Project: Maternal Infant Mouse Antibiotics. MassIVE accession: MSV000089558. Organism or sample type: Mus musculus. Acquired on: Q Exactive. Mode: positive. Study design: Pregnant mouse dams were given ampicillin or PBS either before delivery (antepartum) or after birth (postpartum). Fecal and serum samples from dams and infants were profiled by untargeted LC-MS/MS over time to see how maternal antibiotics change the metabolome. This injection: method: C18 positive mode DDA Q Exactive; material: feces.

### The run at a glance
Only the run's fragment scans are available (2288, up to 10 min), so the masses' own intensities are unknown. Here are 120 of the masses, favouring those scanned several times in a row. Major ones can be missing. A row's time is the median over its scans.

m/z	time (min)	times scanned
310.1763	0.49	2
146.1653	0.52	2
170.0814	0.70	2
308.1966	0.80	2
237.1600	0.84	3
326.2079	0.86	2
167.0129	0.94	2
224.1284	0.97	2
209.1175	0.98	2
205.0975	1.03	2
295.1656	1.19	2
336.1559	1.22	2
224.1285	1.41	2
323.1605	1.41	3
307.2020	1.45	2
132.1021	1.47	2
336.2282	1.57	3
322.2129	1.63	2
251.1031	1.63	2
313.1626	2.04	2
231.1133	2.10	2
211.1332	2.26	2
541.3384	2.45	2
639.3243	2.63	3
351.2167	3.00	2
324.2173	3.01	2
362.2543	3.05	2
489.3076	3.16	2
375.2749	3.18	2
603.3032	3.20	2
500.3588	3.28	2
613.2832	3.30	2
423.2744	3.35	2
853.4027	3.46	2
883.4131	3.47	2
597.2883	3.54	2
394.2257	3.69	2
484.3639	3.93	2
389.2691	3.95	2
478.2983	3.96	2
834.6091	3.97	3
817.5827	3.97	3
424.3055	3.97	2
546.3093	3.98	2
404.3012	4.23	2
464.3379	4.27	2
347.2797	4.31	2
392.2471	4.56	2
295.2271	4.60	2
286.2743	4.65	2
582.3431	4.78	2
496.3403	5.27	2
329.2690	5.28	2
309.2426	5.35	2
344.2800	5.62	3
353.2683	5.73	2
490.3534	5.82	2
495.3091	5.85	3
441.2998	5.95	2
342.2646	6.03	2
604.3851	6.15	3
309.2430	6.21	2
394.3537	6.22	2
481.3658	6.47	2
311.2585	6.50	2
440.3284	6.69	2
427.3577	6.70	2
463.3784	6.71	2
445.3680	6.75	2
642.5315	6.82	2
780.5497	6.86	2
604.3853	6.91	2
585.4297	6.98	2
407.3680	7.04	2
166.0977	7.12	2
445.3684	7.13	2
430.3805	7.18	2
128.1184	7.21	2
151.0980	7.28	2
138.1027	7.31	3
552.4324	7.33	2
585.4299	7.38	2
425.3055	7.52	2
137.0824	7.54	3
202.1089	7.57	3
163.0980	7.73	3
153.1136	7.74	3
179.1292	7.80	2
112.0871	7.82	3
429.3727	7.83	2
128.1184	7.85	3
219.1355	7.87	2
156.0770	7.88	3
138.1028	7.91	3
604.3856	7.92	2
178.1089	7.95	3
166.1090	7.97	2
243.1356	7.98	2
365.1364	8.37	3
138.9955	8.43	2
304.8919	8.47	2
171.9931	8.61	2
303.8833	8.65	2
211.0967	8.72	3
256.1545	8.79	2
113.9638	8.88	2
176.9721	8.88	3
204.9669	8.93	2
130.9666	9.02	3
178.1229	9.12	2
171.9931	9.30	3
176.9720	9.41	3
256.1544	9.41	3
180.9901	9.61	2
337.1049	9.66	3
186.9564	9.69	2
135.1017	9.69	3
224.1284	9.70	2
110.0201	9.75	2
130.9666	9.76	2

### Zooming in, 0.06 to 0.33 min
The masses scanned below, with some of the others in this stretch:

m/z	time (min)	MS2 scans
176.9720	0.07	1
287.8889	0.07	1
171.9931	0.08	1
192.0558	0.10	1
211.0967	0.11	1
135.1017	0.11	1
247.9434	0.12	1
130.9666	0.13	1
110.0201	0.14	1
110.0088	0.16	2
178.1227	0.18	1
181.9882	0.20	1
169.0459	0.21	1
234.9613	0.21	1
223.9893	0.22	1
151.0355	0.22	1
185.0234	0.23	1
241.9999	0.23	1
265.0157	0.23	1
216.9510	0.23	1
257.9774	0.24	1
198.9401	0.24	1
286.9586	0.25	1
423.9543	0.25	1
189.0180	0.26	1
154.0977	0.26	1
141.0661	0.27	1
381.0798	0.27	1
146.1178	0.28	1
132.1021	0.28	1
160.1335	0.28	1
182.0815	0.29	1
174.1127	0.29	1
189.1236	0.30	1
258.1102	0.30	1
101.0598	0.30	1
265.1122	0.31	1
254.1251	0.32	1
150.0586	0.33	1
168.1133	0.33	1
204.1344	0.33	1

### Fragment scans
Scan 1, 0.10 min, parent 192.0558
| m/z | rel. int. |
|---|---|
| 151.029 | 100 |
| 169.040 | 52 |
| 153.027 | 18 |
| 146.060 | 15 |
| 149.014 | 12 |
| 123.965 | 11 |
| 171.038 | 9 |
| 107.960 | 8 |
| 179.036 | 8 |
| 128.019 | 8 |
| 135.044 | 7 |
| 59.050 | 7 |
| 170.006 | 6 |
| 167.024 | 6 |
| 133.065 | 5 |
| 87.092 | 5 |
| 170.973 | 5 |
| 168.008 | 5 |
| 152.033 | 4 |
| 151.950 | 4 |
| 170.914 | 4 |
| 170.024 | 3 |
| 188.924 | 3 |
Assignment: Small ions: 59.050 C3H7O+. No formula scored well. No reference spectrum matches.

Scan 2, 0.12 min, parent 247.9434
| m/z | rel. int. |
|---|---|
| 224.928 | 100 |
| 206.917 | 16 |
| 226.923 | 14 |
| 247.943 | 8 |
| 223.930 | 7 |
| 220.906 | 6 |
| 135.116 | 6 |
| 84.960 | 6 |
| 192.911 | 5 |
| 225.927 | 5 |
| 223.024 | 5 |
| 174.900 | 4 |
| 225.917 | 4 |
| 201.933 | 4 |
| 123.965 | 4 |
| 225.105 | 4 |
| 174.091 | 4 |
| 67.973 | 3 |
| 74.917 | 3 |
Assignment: Reads as inorganic or metal-containing ion.

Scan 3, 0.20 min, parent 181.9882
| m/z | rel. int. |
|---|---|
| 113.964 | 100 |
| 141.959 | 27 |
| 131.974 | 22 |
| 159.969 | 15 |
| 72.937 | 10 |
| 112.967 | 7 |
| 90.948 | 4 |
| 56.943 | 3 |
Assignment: Reads as inorganic or metal-containing ion.

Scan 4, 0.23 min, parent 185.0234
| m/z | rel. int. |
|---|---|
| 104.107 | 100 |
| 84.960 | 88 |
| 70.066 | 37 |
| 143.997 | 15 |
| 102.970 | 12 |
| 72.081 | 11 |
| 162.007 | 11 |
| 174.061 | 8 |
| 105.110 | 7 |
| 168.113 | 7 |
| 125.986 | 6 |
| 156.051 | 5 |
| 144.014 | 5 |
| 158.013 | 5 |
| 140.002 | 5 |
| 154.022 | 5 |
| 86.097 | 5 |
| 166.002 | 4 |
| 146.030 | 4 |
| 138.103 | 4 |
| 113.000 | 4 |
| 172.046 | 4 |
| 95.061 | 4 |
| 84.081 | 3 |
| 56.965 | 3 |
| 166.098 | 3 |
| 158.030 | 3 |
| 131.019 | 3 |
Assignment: No formula scored well. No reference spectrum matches.

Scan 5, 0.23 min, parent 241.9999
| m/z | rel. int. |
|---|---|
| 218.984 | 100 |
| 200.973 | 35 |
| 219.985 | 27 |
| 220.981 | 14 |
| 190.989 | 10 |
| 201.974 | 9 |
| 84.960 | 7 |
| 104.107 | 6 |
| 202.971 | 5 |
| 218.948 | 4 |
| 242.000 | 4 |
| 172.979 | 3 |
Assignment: Reads as inorganic or metal-containing ion.

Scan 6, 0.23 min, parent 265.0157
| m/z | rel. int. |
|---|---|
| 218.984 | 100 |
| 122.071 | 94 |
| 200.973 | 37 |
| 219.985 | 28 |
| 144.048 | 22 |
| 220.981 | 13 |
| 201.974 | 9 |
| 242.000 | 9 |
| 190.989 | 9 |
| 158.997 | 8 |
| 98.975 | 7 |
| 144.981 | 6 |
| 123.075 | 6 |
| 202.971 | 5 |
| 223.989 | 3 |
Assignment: Reads as inorganic or metal-containing ion. This scan alone may not settle the call.

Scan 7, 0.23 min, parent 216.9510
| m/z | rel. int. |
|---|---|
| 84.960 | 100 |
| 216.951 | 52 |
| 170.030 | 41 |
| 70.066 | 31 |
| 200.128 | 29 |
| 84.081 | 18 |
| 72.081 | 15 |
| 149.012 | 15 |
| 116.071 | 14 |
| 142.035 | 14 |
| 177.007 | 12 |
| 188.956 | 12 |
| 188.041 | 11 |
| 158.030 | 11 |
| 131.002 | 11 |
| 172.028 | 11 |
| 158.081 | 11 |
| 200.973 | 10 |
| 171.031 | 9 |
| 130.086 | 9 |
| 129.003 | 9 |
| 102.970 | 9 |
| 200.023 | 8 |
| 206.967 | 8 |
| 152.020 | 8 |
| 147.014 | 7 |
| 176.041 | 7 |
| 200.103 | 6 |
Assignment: Reads as inorganic or metal-containing ion. This scan alone may not settle the call.

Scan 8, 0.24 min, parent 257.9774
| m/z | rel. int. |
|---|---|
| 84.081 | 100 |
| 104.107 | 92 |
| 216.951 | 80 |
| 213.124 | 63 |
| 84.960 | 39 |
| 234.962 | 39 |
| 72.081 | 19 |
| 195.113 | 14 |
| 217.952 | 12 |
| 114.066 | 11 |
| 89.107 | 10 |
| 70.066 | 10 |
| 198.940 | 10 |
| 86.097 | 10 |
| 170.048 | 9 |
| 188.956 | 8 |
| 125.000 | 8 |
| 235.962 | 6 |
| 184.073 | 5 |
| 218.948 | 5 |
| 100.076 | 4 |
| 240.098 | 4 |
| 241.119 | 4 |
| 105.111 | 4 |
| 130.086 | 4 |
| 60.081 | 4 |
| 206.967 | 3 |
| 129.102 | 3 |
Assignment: Reads as inorganic or metal-containing ion. This scan alone may not settle the call.

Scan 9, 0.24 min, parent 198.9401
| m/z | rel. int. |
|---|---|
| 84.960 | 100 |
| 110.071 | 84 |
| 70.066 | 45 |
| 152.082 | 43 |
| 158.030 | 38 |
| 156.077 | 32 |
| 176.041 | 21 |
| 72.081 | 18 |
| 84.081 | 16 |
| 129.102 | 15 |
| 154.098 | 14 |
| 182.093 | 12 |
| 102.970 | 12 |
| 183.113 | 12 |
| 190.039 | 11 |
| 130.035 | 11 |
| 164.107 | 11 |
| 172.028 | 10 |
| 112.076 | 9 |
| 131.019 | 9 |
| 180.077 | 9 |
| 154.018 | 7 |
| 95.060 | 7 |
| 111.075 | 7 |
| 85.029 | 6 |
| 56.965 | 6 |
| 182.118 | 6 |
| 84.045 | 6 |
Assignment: No formula scored well. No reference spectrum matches.

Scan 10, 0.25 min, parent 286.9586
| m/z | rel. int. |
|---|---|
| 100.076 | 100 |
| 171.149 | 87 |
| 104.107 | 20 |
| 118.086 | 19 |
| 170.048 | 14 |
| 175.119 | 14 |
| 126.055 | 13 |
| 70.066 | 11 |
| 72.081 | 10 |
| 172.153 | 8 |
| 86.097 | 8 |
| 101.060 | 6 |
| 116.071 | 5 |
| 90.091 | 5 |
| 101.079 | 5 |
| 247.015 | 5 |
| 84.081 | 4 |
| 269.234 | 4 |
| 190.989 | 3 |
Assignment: Small ions: 86.097 C5H12N+, 72.081 C4H10N+, 70.066 C4H8N+. No formula scored well. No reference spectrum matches.

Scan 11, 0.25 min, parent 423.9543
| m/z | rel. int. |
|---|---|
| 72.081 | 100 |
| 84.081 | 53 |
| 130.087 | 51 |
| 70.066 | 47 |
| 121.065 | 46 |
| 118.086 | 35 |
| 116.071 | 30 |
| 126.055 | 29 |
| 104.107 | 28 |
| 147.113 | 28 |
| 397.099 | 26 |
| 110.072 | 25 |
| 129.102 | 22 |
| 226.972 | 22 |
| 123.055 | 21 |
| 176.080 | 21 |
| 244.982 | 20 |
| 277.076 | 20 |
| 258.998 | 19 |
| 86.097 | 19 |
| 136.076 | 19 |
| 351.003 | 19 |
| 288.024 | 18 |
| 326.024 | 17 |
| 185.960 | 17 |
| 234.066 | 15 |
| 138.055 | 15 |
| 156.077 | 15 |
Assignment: Small ions: 156.077 C6H10N3O2+, 147.113 C6H15N2O2+, 138.055 C7H8NO2+, 136.076 C8H10NO+, 130.087 C6H12NO2+, 129.102 C6H13N2O+, 126.055 C6H8NO2+, 123.055 C6H7N2O+, 121.065 C8H9O+, 118.086 C5H12NO2+, 116.071 C5H10NO2+, 110.072 C5H8N3+, 104.107 C5H14NO+, 86.097 C5H12N+, 84.081 C5H10N+, 72.081 C4H10N+, 70.066 C4H8N+. Commonly read as 136.076 (tyrosine immonium), 110.072 (histidine immonium), 104.107 (choline), though other structures fit. No formula scored well. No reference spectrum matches.

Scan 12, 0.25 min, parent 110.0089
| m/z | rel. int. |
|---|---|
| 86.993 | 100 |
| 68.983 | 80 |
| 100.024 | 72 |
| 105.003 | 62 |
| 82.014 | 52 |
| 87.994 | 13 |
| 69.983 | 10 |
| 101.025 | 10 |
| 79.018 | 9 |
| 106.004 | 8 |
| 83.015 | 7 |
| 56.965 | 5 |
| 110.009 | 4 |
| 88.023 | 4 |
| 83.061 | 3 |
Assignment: Likely magnesium adduct ion: MgC3H4NO2+.

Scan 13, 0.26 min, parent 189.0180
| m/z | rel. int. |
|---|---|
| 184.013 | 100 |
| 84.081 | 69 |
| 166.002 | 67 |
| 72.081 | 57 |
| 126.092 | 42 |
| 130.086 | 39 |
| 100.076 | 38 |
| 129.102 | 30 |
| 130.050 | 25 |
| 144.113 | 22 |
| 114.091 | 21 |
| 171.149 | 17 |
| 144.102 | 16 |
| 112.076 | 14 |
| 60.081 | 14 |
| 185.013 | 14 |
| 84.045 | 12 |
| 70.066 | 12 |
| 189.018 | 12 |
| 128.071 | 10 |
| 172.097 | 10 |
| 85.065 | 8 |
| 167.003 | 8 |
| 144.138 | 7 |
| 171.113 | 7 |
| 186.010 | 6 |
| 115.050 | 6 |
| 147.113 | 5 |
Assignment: Small ions: 84.045 C4H6NO+. No formula scored well. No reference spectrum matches.

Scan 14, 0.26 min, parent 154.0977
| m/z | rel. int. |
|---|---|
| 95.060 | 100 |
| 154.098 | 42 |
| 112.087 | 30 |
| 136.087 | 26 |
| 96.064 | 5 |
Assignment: Composition C7H12N3O+; not identified further.
Peaks:
- 95.060 C5H7N2+ (loss of C2H5NO)
- 112.087 C5H10N3+ (loss of C2H2O)
- 136.087 C7H10N3+ (loss of H2O)
- 154.098 C7H12N3O+ precursor

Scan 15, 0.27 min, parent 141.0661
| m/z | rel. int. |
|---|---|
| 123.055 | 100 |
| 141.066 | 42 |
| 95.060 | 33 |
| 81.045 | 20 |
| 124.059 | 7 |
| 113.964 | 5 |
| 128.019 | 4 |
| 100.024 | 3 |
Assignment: [M+H]+ of C6H8N2O2; best candidate, uncertain: imidazole propionate, O=C(O)CCc1c[nH]cn1. Likely class: Azoles.
Peaks:
- 81.045 C4H5N2+ (loss of C2H4O2)
- 95.060 C5H7N2+ (loss of CH2O2)
- 123.055 C6H7N2O+ (loss of H2O)
- 141.066 C6H9N2O2+ precursor
Structure candidates for C6H8N2O2 [M+H]+, most likely first:
- imidazole propionate, O=C(O)CCc1c[nH]cn1, p=52%
- 2-(1,2-dihydropyrazin-2-yl)acetic acid, O=C(O)CC1C=NC=CN1, p=5%
- something else, p=43%

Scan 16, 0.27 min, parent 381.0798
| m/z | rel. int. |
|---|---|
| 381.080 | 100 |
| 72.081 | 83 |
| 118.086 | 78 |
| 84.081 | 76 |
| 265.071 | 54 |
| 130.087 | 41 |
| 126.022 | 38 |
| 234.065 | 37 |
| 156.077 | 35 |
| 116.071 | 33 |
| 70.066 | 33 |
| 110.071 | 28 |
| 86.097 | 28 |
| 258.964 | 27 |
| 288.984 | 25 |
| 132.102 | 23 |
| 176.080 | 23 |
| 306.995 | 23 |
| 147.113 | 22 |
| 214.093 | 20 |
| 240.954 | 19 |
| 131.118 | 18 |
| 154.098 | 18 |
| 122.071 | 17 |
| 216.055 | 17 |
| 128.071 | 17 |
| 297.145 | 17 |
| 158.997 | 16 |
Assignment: Small ions: 156.077 C6H10N3O2+, 154.098 C7H12N3O+, 147.113 C6H15N2O2+, 132.102 C6H14NO2+, 131.118 C6H15N2O+, 130.087 C6H12NO2+, 128.071 C6H10NO2+, 122.071 C6H8N3+, 118.086 C5H12NO2+, 116.071 C5H10NO2+, 110.071 C5H8N3+, 86.097 C5H12N+, 84.081 C5H10N+, 72.081 C4H10N+, 70.066 C4H8N+. Commonly read as 110.071 (histidine immonium), 86.097 (leucine or isoleucine immonium), 84.081 (lysine or pipecolate immonium), though other structures fit. No formula scored well. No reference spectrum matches.

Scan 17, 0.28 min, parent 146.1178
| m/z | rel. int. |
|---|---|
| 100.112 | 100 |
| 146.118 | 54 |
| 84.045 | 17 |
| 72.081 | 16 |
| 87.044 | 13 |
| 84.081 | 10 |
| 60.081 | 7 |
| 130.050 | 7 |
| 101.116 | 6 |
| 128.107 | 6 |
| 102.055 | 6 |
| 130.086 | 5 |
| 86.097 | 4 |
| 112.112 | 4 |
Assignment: Composition C7H16NO2+; not identified further. Likely class: Carboxylic acids and derivatives.
Peaks:
- 60.081 C3H10N+ (loss of C4H6O2)
- 72.081 C4H10N+ (loss of C3H6O2)
- 84.045 C4H6NO+
- 84.081 C5H10N+ (loss of C2H6O2)
- 86.097 C5H12N+ (loss of C2H4O2)
- 87.044 C4H7O2+ (loss of C3H9N)
- 100.112 C6H14N+ (loss of CH2O2)
- 102.055 C4H8NO2+ (loss of C3H8)
- 128.107 C7H14NO+ (loss of H2O)
- 130.086 C6H12NO2+ (loss of CH4)
- 146.118 C7H16NO2+ precursor

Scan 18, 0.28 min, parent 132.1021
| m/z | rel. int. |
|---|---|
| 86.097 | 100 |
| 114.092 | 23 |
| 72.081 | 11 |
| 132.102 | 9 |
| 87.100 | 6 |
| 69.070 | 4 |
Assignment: Composition C6H14NO2+; not identified further. Likely class: Carboxylic acids and derivatives.
Peaks:
- 69.070 C5H9+ (loss of CH5NO2)
- 72.081 C4H10N+ (loss of C2H4O2)
- 86.097 C5H12N+ (loss of CH2O2)
- 114.092 C6H12NO+ (loss of H2O)
- 132.102 C6H14NO2+ precursor

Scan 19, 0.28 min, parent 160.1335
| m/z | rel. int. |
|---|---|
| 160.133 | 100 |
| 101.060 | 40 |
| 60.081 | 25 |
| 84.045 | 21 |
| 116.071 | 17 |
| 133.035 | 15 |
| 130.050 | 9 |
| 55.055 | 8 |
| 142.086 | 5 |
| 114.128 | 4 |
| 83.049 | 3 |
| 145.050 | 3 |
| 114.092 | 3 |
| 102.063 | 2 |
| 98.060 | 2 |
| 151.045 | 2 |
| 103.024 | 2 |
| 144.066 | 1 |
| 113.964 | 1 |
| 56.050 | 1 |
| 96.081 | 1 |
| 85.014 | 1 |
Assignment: Composition C8H18NO2+; not identified further.
Peaks:
- 55.055 C4H7+
- 60.081 C3H10N+
- 83.049 C5H7O+
- 84.045 C4H6NO+
- 98.060 C5H8NO+
- 101.060 C5H9O2+ (loss of C3H9N)
- 114.092 C6H12NO+ (loss of C2H6O)
- 114.128 C7H16N+ (loss of CH2O2)
- 116.071 C5H10NO2+ (loss of C3H8)
- 160.133 C8H18NO2+ precursor

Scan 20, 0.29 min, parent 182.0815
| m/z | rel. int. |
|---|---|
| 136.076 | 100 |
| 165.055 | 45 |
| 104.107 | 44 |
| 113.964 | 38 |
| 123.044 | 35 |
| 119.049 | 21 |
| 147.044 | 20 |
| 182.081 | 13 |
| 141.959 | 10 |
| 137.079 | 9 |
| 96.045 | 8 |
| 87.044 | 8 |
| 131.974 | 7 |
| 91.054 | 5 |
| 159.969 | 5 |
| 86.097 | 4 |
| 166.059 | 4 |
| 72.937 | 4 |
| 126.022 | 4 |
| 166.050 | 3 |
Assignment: [M+H]+ of C9H11NO3; best candidate, uncertain: Tyrosine, NC(Cc1ccc(O)cc1)C(=O)O.
Peaks:
- 87.044 C4H7O2+ (loss of C5H5NO)
- 91.054 C7H7+ (loss of C2H5NO3)
- 96.045 C5H6NO+ (loss of C4H6O2)
- 119.049 C8H7O+ (loss of CH5NO2)
- 123.044 C7H7O2+ (loss of C2H5NO)
- 136.076 C8H10NO+ (loss of CH2O2)
- 147.044 C9H7O2+ (loss of H2O + NH3)
- 165.055 C9H9O3+ (loss of NH3)
- 182.081 C9H12NO3+ precursor
Structure candidates for C9H11NO3 [M+H]+, most likely first:
- Tyrosine, NC(Cc1ccc(O)cc1)C(=O)O, p=66%
- something else, p=34%

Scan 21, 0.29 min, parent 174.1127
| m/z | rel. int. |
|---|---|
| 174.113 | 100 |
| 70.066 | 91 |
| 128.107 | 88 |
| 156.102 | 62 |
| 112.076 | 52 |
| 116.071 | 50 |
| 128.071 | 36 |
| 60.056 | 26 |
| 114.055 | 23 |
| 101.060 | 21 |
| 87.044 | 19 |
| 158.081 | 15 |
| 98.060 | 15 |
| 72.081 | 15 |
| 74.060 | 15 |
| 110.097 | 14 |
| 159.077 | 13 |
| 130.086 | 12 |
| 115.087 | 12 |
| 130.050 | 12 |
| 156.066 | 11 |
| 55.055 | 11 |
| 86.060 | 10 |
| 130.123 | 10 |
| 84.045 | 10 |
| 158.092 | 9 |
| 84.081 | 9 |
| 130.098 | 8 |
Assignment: Likely formula C8H15NO3 ([M+H]+, ion C8H16NO3+).
Peaks:
- 55.055 C4H7+
- 70.066 C4H8N+
- 72.081 C4H10N+
- 74.060 C3H8NO+
- 84.045 C4H6NO+ (loss of C4H10O2)
- 84.081 C5H10N+ (loss of C3H6O3)
- 86.060 C4H8NO+ (loss of C4H8O2)
- 87.044 C4H7O2+ (loss of C4H9NO)
- 98.060 C5H8NO+ (loss of C3H8O2)
- 101.060 C5H9O2+ (loss of C3H7NO)
- 110.097 C7H12N+ (loss of CH2O2 + H2O)
- 112.076 C6H10NO+ (loss of C2H6O2)
- 114.055 C5H8NO2+ (loss of C3H8O)
- 116.071 C5H10NO2+ (loss of C3H6O)
- 128.071 C6H10NO2+ (loss of C2H6O)
- 128.107 C7H14NO+ (loss of CH2O2)
- 130.050 C5H8NO3+ (loss of C3H8)
- 130.086 C6H12NO2+ (loss of C2H4O)
- 130.123 C7H16NO+ (loss of CO2)
- 156.102 C8H14NO2+ (loss of H2O)
- 158.081 C7H12NO3+ (loss of CH4)
- 174.113 C8H16NO3+ precursor

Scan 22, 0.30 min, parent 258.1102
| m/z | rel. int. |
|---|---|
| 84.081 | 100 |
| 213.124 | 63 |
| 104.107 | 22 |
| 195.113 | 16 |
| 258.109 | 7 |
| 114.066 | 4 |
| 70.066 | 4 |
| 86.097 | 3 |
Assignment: Composition C8H21NO6P+; not identified further. Likely class: Glycerophospholipids. This scan alone may not settle the call.
Peaks:
- 70.066 C4H8N+
- 84.081 C5H10N+
- 104.107 C5H14NO+
- 258.109 C8H21NO6P+ precursor

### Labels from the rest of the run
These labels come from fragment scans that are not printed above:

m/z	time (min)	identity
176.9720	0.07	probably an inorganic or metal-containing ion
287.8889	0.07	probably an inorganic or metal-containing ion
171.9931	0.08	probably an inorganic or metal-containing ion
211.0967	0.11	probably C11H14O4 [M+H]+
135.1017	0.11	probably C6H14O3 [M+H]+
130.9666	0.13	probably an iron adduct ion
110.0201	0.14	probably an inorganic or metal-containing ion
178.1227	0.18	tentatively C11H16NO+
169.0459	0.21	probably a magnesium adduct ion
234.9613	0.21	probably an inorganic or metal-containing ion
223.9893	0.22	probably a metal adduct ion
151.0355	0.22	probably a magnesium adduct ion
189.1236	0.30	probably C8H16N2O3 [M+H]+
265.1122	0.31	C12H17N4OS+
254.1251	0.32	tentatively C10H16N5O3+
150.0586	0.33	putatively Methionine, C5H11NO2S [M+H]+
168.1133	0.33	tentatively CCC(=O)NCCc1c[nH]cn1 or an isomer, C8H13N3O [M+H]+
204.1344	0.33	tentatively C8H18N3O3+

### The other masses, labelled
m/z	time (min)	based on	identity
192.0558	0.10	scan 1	unassigned
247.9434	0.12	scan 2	probably an inorganic or metal-containing ion
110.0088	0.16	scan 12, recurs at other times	probably a magnesium adduct ion (perhaps background, or a peak's tail)
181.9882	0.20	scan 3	probably an inorganic or metal-containing ion
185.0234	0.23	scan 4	unassigned
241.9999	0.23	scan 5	probably an inorganic or metal-containing ion
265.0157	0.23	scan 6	probably an inorganic or metal-containing ion
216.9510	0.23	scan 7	probably an inorganic or metal-containing ion
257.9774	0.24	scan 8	probably an inorganic or metal-containing ion
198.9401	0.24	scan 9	unassigned
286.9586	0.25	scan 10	unassigned
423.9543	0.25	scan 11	unassigned
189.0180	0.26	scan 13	unassigned
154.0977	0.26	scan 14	C7H12N3O+
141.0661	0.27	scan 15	tentatively imidazole propionate, C6H8N2O2 [M+H]+
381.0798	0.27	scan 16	unassigned
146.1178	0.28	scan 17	C7H16NO2+
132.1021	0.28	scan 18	C6H14NO2+
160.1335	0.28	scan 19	C8H18NO2+
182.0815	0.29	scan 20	tentatively Tyrosine, C9H11NO3 [M+H]+
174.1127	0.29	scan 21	probably C8H15NO3 [M+H]+
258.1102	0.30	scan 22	probably C8H21NO6P+
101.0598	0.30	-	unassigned